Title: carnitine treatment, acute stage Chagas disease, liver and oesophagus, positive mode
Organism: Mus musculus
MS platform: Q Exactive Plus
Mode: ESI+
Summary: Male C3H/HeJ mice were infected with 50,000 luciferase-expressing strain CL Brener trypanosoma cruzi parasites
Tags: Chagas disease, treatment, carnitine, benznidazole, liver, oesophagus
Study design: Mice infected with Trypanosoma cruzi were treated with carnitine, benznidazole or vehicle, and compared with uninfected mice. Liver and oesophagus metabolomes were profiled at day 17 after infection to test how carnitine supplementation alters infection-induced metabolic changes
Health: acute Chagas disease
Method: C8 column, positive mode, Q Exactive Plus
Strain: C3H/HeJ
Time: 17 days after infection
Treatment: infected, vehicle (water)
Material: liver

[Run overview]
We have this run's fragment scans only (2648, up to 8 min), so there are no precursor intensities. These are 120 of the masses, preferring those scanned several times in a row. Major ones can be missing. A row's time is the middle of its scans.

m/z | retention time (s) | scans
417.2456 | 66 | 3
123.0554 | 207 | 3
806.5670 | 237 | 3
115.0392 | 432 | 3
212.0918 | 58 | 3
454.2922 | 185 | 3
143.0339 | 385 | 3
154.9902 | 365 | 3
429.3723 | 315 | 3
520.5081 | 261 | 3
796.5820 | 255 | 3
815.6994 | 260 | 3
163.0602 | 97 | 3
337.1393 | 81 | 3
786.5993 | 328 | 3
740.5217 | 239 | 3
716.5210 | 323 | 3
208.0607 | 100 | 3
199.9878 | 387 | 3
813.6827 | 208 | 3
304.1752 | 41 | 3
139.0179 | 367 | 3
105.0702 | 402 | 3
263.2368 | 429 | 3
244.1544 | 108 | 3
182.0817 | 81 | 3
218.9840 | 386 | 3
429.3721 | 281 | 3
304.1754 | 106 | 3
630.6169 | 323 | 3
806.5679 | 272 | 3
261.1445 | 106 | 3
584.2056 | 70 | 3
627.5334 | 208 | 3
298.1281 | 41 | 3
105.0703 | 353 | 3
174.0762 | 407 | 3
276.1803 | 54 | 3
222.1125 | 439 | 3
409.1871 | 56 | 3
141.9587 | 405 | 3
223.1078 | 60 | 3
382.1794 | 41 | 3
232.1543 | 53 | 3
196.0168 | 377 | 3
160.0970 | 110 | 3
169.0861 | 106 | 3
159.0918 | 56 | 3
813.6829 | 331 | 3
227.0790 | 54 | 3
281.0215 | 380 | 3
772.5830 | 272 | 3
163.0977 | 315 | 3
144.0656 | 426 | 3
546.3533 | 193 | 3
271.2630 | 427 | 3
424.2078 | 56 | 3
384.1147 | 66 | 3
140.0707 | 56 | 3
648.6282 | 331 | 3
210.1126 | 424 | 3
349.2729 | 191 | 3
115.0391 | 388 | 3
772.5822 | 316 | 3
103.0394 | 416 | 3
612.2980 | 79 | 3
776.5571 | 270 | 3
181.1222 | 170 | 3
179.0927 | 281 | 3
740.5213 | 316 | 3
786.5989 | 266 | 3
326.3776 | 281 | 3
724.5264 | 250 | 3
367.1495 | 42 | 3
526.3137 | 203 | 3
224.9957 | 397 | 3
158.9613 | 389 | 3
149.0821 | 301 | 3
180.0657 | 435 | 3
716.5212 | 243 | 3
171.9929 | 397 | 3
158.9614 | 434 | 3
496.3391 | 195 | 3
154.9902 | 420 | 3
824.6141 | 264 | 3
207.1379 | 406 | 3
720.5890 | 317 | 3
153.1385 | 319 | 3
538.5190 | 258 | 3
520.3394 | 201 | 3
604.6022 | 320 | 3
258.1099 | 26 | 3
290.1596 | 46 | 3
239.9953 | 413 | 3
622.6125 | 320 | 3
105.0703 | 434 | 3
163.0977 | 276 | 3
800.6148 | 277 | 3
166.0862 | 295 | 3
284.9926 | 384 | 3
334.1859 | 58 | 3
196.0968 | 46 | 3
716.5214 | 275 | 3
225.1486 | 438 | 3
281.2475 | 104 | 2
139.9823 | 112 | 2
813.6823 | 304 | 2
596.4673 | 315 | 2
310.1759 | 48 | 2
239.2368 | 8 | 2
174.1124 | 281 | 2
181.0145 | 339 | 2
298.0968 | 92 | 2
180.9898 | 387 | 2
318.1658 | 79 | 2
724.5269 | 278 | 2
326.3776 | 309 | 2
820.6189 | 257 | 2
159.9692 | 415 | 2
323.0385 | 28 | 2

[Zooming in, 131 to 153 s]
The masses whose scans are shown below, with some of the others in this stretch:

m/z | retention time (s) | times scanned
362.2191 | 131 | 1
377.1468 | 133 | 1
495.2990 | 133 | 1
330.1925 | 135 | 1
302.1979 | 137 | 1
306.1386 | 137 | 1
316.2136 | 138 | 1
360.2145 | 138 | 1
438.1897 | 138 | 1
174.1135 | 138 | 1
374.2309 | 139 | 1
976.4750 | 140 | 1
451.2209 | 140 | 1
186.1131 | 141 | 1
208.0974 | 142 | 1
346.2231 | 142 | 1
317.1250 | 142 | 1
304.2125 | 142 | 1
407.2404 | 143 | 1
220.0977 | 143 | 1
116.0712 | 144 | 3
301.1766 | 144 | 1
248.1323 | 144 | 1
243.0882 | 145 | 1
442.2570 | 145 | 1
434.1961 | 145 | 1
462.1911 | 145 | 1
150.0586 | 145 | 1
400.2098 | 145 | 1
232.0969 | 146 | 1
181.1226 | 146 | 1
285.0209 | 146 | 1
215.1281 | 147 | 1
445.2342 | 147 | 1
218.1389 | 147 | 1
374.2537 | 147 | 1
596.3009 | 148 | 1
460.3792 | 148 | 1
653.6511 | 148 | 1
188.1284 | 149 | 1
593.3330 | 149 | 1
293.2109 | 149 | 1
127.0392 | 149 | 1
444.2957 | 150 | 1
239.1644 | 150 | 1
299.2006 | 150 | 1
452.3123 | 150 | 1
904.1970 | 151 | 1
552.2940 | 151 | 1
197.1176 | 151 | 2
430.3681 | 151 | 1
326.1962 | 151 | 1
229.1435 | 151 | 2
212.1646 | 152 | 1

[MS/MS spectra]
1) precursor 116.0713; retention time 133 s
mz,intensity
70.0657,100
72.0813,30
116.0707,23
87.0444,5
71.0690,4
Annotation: Neutral losses: CO2 to 72.0813, CH2O2 to 70.0657. Low-mass fragments fit 87.0444 C4H7O2+, 72.0813 C4H10N+, 70.0657 C4H8N+. Commonly read as 70.0657 (proline immonium), though other structures fit.

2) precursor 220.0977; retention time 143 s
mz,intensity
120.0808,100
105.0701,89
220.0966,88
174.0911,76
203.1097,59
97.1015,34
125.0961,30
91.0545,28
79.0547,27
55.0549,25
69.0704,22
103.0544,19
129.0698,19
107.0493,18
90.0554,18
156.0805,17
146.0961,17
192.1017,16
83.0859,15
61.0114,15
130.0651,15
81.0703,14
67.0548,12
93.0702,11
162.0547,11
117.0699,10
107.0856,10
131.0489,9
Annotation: Composition C12H14NO3+; not identified further. Confidence 0.95. Likely class: Carboxylic acids and derivatives.
Peak assignments: 220.0966: C12H14NO3+ (precursor); 192.1017: C11H14NO2+; 174.0911: C11H12NO+; 162.0547: C9H8NO2+; 156.0805: C11H10N+; 146.0961: C10H12N+; 131.0489: C9H7O+; 130.0651: C9H8N+; 129.0698: C10H9+; 120.0808: C8H10N+; 117.0699: C9H9+; 107.0856: C8H11+; 107.0493: C7H7O+; 105.0701: C8H9+; 103.0544: C8H7+; 93.0702: C7H9+; 91.0545: C7H7+; 90.0554: C3H8NO2+; 83.0859: C6H11+; 81.0703: C6H9+; 79.0547: C6H7+; 69.0704: C5H9+; 67.0548: C5H7+; 55.0549: C4H7+

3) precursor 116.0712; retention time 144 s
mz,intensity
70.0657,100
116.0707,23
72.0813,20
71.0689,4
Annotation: Neutral losses: CO2 to 72.0813, CH2O2 to 70.0657. Low-mass fragments fit 72.0813 C4H10N+, 70.0657 C4H8N+. Commonly read as 70.0657 (proline immonium), though other structures fit.

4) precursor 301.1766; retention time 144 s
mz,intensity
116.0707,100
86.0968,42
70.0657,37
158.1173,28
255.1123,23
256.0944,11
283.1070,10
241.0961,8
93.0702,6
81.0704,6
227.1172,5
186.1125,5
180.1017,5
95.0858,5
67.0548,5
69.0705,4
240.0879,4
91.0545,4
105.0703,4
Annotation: C14H25N2O5+; most likely C14H24N2O5 as [M+H]+. No structure assigned. Confidence 0.92. Likely class: Carboxylic acids and derivatives.
Peak assignments: 186.1125: C9H16NO3+; 180.1017: C10H14NO2+; 158.1173: C8H16NO2+; 116.0707: C5H10NO2+; 105.0703: C8H9+; 95.0858: C7H11+; 93.0702: C7H9+; 91.0545: C7H7+; 86.0968: C5H12N+; 81.0704: C6H9+; 70.0657: C4H8N+; 69.0705: C5H9+; 67.0548: C5H7+

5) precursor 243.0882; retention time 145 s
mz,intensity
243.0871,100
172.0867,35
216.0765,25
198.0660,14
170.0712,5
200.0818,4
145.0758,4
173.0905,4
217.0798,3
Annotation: lumichrome, C12H10N4O2, [M+H]+, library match (level 2). SMILES O=c1[nH]c(=O)[nH]c2nc3cc(C)c(C)cc3nc12. Belongs to Organoheterocyclic compounds / Pteridines and derivatives.
Peak assignments: 243.0871: C12H11N4O2+ (precursor); 216.0765: C11H10N3O2+; 200.0818: C11H10N3O+; 198.0660: C11H8N3O+; 172.0867: C10H10N3+; 170.0712: C10H8N3+; 145.0758: C9H9N2+

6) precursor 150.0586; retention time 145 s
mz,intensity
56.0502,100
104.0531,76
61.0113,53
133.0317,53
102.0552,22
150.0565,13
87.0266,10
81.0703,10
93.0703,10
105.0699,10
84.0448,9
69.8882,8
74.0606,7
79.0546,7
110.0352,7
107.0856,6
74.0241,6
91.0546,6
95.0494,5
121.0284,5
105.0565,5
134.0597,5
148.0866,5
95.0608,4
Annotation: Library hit: Methionine; C5H11NO2S; [M+H]+; CSCCC(N)C(=O)O. Belongs to Organic acids and derivatives / Carboxylic acids and derivatives.
Peak assignments: 133.0317: C5H9O2S+; 104.0531: C4H10NS+; 102.0552: C4H8NO2+; 87.0266: C4H7S+; 84.0448: C4H6NO+; 74.0606: C3H8NO+; 74.0241: C2H4NO2+; 61.0113: C2H5S+; 56.0502: C3H6N+

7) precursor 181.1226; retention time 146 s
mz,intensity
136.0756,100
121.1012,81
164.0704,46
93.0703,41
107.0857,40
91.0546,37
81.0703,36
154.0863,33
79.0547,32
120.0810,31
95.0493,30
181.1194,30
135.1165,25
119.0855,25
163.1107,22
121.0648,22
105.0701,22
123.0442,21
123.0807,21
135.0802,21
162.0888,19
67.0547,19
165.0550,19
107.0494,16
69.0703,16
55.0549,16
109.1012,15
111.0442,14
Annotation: Neutral losses: C2H6O to 135.0802, C2H4O2 to 121.1012. Low-mass fragments fit 135.1165 C10H15+, 123.0807 C8H11O+, 123.0442 C7H7O2+, 121.1012 C9H13+, 120.0810 C8H10N+, 119.0855 C9H11+, 111.0442 C6H7O2+, 109.1012 C8H13+, 107.0857 C8H11+, 107.0494 C7H7O+, 105.0701 C8H9+, 95.0493 C6H7O+, 93.0703 C7H9+, 91.0546 C7H7+, 81.0703 C6H9+, 79.0547 C6H7+, 69.0703 C5H9+, 67.0547 C5H7+, 55.0549 C4H7+. Commonly read as 120.0810 (phenylalanine immonium), 91.0546 (benzyl or tropylium), though other structures fit.

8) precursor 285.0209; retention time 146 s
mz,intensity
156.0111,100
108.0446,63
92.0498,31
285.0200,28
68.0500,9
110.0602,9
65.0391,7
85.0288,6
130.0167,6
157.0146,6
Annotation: C10H9ClN4O2S, seen as [M+H]+. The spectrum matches Sulfachloropyridazine, Nc1ccc(S(=O)(=O)Nc2ccc(Cl)nn2)cc1 (MSI level 2). The isomer Sulfaclozine (Nc1ccc(S(=O)(=O)Nc2cncc(Cl)n2)cc1) fits about as well. Compound class: Benzene and substituted derivatives.
Peak assignments: 285.0200: C10H10ClN4O2S+ (precursor); 156.0111: C6H6NO2S+; 130.0167: C4H5ClN3+; 110.0602: C6H8NO+; 108.0446: C6H6NO+; 92.0498: C6H6N+; 68.0500: C4H6N+; 65.0391: C5H5+

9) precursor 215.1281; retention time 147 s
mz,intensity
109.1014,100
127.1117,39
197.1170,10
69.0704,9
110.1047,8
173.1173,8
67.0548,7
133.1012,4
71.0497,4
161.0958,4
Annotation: Composition C11H19O4+; not identified further. Confidence 1.00.
Peak assignments: 197.1170: C11H17O3+; 173.1173: C9H17O3+; 161.0958: C11H13O+; 133.1012: C10H13+; 127.1117: C8H15O+; 109.1014: C8H13+; 71.0497: C4H7O+; 69.0704: C5H9+; 67.0548: C5H7+

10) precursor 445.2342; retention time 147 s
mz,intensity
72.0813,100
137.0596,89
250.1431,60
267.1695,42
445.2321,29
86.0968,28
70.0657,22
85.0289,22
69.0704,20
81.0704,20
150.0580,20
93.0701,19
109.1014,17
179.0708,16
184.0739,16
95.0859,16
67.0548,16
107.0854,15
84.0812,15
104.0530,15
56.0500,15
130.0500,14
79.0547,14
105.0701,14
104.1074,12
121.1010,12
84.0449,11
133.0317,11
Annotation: Low-mass fragments fit 130.0500 C5H8NO3+, 121.1010 C9H13+, 109.1014 C8H13+, 107.0854 C8H11+, 105.0701 C8H9+, 104.1074 C5H14NO+, 95.0859 C7H11+, 93.0701 C7H9+, 86.0968 C5H12N+, 85.0289 C4H5O2+, 84.0812 C5H10N+, 84.0449 C4H6NO+, 81.0704 C6H9+, 79.0547 C6H7+, 72.0813 C4H10N+, 70.0657 C4H8N+, 69.0704 C5H9+, 67.0548 C5H7+, 56.0500 C3H6N+. Commonly read as 84.0812 (lysine or pipecolate immonium), 70.0657 (proline immonium), though other structures fit.

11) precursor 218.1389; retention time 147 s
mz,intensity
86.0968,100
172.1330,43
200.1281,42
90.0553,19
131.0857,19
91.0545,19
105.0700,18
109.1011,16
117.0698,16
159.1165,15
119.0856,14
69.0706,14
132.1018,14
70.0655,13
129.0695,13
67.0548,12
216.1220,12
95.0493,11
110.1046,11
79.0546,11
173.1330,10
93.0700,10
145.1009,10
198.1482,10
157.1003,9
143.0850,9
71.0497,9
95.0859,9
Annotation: Composition C10H20NO4+; not identified further. Confidence 0.99. Likely class: Carboxylic acids and derivatives.
Peak assignments: 200.1281: C10H18NO3+; 172.1330: C9H18NO2+; 132.1018: C6H14NO2+; 129.0695: C10H9+; 119.0856: C9H11+; 117.0698: C9H9+; 109.1011: C8H13+; 105.0700: C8H9+; 95.0859: C7H11+; 95.0493: C6H7O+; 93.0700: C7H9+; 91.0545: C7H7+; 90.0553: C3H8NO2+; 86.0968: C5H12N+; 79.0546: C6H7+; 71.0497: C4H7O+; 70.0655: C4H8N+; 69.0706: C5H9+; 67.0548: C5H7+

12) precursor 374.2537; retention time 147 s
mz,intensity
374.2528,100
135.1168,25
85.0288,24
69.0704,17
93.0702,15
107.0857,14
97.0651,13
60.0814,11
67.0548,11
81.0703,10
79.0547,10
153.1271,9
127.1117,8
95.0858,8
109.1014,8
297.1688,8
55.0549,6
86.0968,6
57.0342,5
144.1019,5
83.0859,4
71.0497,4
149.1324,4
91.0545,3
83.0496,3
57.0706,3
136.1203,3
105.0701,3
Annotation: CAR 12:1;O2, C19H35NO6, [M+H]+; acylcarnitine by its class-specific fragments.
Peak assignments: 374.2528: C19H36NO6+ (precursor); 153.1271: C10H17O+; 149.1324: C11H17+; 144.1019: C7H14NO2+; 135.1168: C10H15+; 127.1117: C8H15O+; 109.1014: C8H13+; 107.0857: C8H11+; 105.0701: C8H9+; 97.0651: C6H9O+; 95.0858: C7H11+; 93.0702: C7H9+; 91.0545: C7H7+; 86.0968: C5H12N+; 85.0288: C4H5O2+; 83.0859: C6H11+; 83.0496: C5H7O+; 81.0703: C6H9+; 79.0547: C6H7+; 71.0497: C4H7O+; 69.0704: C5H9+; 67.0548: C5H7+; 60.0814: C3H10N+; 57.0706: C4H9+; 57.0342: C3H5O+; 55.0549: C4H7+

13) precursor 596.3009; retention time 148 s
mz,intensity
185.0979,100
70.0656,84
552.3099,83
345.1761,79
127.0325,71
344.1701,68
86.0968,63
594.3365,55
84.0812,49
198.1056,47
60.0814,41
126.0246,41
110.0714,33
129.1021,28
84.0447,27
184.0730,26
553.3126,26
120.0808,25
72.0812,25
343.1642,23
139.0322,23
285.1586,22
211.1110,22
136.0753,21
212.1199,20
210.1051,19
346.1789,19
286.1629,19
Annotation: Low-mass fragments fit 120.0808 C8H10N+, 110.0714 C5H8N3+, 86.0968 C5H12N+, 84.0812 C5H10N+, 84.0447 C4H6NO+, 72.0812 C4H10N+, 70.0656 C4H8N+, 60.0814 C3H10N+. Commonly read as 120.0808 (phenylalanine immonium), 110.0714 (histidine immonium), 84.0812 (lysine or pipecolate immonium), though other structures fit.

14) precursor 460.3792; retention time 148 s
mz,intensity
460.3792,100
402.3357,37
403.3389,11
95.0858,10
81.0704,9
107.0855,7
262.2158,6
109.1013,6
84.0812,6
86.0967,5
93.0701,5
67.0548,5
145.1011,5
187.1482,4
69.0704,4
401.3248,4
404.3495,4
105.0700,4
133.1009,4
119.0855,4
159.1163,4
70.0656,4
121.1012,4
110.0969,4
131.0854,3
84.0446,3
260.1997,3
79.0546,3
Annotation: Tentative composition C29H50NO3+. Confidence 0.56.
Peak assignments: 460.3792: C29H50NO3+ (precursor); 402.3357: C26H44NO2+; 187.1482: C14H19+; 159.1163: C12H15+; 145.1011: C11H13+; 133.1009: C10H13+; 131.0854: C10H11+; 121.1012: C9H13+; 119.0855: C9H11+; 110.0969: C7H12N+; 109.1013: C8H13+; 107.0855: C8H11+; 105.0700: C8H9+; 95.0858: C7H11+; 93.0701: C7H9+; 86.0967: C5H12N+; 84.0812: C5H10N+; 84.0446: C4H6NO+; 81.0704: C6H9+; 79.0546: C6H7+; 70.0656: C4H8N+; 69.0704: C5H9+; 67.0548: C5H7+

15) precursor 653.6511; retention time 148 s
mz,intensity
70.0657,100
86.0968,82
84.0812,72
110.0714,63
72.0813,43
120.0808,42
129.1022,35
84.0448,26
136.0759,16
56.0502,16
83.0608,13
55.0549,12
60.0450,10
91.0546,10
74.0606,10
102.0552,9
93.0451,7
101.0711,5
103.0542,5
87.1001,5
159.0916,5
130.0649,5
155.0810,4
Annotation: Low-mass fragments fit 136.0759 C8H10NO+, 120.0808 C8H10N+, 110.0714 C5H8N3+, 103.0542 C8H7+, 102.0552 C4H8NO2+, 101.0711 C4H9N2O+, 93.0451 C5H5N2+, 91.0546 C7H7+, 86.0968 C5H12N+, 84.0812 C5H10N+, 84.0448 C4H6NO+, 83.0608 C4H7N2+, 74.0606 C3H8NO+, 72.0813 C4H10N+, 70.0657 C4H8N+, 60.0450 C2H6NO+, 56.0502 C3H6N+, 55.0549 C4H7+. Commonly read as 136.0759 (tyrosine immonium), 120.0808 (phenylalanine immonium), 110.0714 (histidine immonium), though other structures fit.

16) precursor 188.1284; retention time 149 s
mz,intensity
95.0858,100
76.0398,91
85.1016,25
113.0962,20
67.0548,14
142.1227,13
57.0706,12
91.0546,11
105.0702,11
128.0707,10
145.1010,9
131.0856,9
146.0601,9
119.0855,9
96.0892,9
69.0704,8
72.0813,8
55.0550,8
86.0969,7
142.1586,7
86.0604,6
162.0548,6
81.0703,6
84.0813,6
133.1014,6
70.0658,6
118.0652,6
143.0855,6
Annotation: C9H18NO3+; most likely C9H17NO3 as [M+H]+. No structure assigned. Confidence 0.88.
Peak assignments: 142.1227: C8H16NO+; 128.0707: C6H10NO2+; 118.0652: C8H8N+; 113.0962: C7H13O+; 105.0702: C8H9+; 95.0858: C7H11+; 91.0546: C7H7+; 86.0969: C5H12N+; 86.0604: C4H8NO+; 85.1016: C6H13+; 84.0813: C5H10N+; 81.0703: C6H9+; 76.0398: C2H6NO2+; 72.0813: C4H10N+; 70.0658: C4H8N+; 69.0704: C5H9+; 67.0548: C5H7+; 57.0706: C4H9+; 55.0550: C4H7+

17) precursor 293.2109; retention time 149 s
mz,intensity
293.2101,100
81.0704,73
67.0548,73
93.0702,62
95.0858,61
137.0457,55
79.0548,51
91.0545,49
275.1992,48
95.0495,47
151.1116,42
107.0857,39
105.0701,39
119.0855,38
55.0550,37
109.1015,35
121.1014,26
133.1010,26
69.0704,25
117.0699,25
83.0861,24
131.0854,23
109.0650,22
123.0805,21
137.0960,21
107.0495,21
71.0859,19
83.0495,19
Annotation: The ion is best explained as C18H29O3+.
Peak assignments: 293.2101: C18H29O3+ (precursor); 151.1116: C10H15O+; 137.0960: C9H13O+; 133.1010: C10H13+; 131.0854: C10H11+; 123.0805: C8H11O+; 121.1014: C9H13+; 119.0855: C9H11+; 117.0699: C9H9+; 109.1015: C8H13+; 109.0650: C7H9O+; 107.0857: C8H11+; 107.0495: C7H7O+; 105.0701: C8H9+; 95.0858: C7H11+; 95.0495: C6H7O+; 93.0702: C7H9+; 91.0545: C7H7+; 83.0861: C6H11+; 83.0495: C5H7O+; 81.0704: C6H9+; 79.0548: C6H7+; 71.0859: C5H11+; 69.0704: C5H9+; 67.0548: C5H7+; 55.0550: C4H7+

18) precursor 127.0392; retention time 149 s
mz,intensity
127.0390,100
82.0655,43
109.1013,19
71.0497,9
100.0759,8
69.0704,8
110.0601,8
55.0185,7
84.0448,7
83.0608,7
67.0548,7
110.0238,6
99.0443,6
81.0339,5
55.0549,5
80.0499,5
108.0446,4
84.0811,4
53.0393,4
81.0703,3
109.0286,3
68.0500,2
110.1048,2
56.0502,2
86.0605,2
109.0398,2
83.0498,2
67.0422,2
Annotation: Composition C6H7O3+; not identified further.

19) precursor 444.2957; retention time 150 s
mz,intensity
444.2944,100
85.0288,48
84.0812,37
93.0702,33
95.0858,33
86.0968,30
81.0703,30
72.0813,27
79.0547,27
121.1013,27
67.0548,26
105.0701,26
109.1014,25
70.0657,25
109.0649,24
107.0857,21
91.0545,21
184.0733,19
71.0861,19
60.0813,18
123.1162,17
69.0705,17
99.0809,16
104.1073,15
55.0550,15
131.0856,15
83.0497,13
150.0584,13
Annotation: Ranked ion formulas (unconfirmed): C23H42NO7+ 0.72. Assuming C23H42NO7+: assigned ions: 131.0856 C10H11+, 123.1162 C9H15+, 121.1013 C9H13+, 109.1014 C8H13+, 109.0649 C7H9O+, 107.0857 C8H11+, 105.0701 C8H9+, 99.0809 C6H11O+, 95.0858 C7H11+, 93.0702 C7H9+, 91.0545 C7H7+, 85.0288 C4H5O2+, 83.0497 C5H7O+, 81.0703 C6H9+, 79.0547 C6H7+, 71.0861 C5H11+, 69.0705 C5H9+, 67.0548 C5H7+, 55.0550 C4H7+.

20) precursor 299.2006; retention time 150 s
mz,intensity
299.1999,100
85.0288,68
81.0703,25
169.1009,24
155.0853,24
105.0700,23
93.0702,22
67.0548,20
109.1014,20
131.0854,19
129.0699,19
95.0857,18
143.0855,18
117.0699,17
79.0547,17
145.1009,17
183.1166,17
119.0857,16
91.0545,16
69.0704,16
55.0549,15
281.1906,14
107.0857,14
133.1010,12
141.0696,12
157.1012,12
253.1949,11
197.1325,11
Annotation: Composition C20H27O2+; not identified further. Confidence 1.00.
Peak assignments: 299.1999: C20H27O2+ (precursor); 281.1906: C20H25O+; 253.1949: C19H25+; 197.1325: C15H17+; 183.1166: C14H15+; 169.1009: C13H13+; 157.1012: C12H13+; 155.0853: C12H11+; 145.1009: C11H13+; 143.0855: C11H11+; 141.0696: C11H9+; 133.1010: C10H13+; 131.0854: C10H11+; 129.0699: C10H9+; 119.0857: C9H11+; 117.0699: C9H9+; 109.1014: C8H13+; 107.0857: C8H11+; 105.0700: C8H9+; 95.0857: C7H11+; 93.0702: C7H9+; 91.0545: C7H7+; 85.0288: C4H5O2+; 81.0703: C6H9+; 79.0547: C6H7+; 69.0704: C5H9+; 67.0548: C5H7+; 55.0549: C4H7+

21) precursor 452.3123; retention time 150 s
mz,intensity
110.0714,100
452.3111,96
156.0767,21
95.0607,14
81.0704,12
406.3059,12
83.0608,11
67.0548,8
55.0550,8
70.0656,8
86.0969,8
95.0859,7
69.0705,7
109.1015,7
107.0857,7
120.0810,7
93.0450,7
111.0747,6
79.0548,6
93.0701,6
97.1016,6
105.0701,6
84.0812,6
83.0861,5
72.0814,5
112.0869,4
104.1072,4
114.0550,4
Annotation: C24H42N3O5+; most likely C24H41N3O5 as [M+H]+. No structure assigned. Confidence 0.87. Likely class: Carboxylic acids and derivatives.
Peak assignments: 452.3111: C24H42N3O5+ (precursor); 406.3059: C23H40N3O3+; 156.0767: C6H10N3O2+; 120.0810: C8H10N+; 114.0550: C5H8NO2+; 112.0869: C5H10N3+; 110.0714: C5H8N3+; 109.1015: C8H13+; 107.0857: C8H11+; 105.0701: C8H9+; 104.1072: C5H14NO+; 97.1016: C7H13+; 95.0859: C7H11+; 95.0607: C5H7N2+; 93.0701: C7H9+; 93.0450: C5H5N2+; 86.0969: C5H12N+; 84.0812: C5H10N+; 83.0861: C6H11+; 83.0608: C4H7N2+; 81.0704: C6H9+; 79.0548: C6H7+; 72.0814: C4H10N+; 70.0656: C4H8N+; 69.0705: C5H9+; 67.0548: C5H7+; 55.0550: C4H7+
Possible structures for C24H41N3O5 [M+H]+ (probability): O=C(O)CCCCCCCCCCCCCCCCC(=O)NC(Cc1cnc[nH]1)C(=O)O (in silico): 9%; O=C(CCCCCCCC1OC1CCCCCCCCO)NC(Cc1cnc[nH]1)C(=O)O (in silico): 5%; not listed: 86%

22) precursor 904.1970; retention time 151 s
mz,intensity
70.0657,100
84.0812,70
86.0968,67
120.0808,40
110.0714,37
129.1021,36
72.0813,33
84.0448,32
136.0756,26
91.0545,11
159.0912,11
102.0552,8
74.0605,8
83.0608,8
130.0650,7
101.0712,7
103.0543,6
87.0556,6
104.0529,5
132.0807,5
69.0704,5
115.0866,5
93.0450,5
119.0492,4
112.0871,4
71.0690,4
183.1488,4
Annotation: Low-mass fragments fit 130.0650 C9H8N+, 120.0808 C8H10N+, 110.0714 C5H8N3+, 103.0543 C8H7+, 102.0552 C4H8NO2+, 101.0712 C4H9N2O+, 91.0545 C7H7+, 87.0556 C3H7N2O+, 86.0968 C5H12N+, 84.0812 C5H10N+, 84.0448 C4H6NO+, 83.0608 C4H7N2+, 74.0605 C3H8NO+, 72.0813 C4H10N+, 70.0657 C4H8N+. Commonly read as 120.0808 (phenylalanine immonium), 110.0714 (histidine immonium), 86.0968 (leucine or isoleucine immonium), though other structures fit.

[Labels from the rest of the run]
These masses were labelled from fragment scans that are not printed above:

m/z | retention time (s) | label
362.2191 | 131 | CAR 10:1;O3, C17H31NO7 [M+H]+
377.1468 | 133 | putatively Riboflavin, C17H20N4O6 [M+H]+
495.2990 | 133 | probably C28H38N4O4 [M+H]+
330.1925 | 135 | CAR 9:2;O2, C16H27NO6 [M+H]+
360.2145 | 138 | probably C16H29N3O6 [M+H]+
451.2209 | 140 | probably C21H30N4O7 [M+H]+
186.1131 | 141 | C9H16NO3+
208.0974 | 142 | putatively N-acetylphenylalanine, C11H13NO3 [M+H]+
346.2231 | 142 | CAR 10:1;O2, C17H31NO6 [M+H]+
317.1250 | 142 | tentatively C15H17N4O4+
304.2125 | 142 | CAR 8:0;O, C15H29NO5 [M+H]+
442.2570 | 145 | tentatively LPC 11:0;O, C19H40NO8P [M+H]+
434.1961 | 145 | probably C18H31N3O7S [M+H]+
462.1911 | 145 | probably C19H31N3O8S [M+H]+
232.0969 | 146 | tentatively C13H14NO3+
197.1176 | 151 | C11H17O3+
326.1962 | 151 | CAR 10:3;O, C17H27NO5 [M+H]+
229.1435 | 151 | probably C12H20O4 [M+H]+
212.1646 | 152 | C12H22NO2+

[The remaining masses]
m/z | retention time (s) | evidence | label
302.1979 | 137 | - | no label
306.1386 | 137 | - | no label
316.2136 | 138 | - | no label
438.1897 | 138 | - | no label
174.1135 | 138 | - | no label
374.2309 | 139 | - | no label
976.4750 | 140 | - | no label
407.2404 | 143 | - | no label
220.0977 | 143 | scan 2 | C12H14NO3+
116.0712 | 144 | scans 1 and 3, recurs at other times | no label (perhaps background, or a peak's tail)
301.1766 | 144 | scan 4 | probably C14H24N2O5 [M+H]+
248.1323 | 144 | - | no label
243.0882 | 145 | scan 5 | putatively lumichrome, C12H10N4O2 [M+H]+
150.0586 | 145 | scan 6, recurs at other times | putatively Methionine, C5H11NO2S [M+H]+ (perhaps background, or a peak's tail)
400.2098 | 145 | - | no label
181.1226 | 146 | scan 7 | no label
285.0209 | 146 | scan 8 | putatively Sulfachloropyridazine or an isomer, C10H9ClN4O2S [M+H]+, often an added standard
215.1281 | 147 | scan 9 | C11H19O4+
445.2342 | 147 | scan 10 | no label
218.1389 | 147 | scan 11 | C10H20NO4+
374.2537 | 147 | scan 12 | CAR 12:1;O2, C19H35NO6 [M+H]+
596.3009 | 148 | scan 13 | no label
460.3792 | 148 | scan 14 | tentatively C29H50NO3+
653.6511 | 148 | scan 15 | no label
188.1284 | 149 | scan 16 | probably C9H17NO3 [M+H]+
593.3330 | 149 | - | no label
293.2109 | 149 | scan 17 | C18H29O3+
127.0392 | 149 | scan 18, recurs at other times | probably C6H7O3+ (perhaps background, or a peak's tail)
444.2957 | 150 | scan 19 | no label
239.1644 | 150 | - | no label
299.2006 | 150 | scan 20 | C20H27O2+
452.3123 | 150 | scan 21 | probably C24H41N3O5 [M+H]+
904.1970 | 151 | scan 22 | no label
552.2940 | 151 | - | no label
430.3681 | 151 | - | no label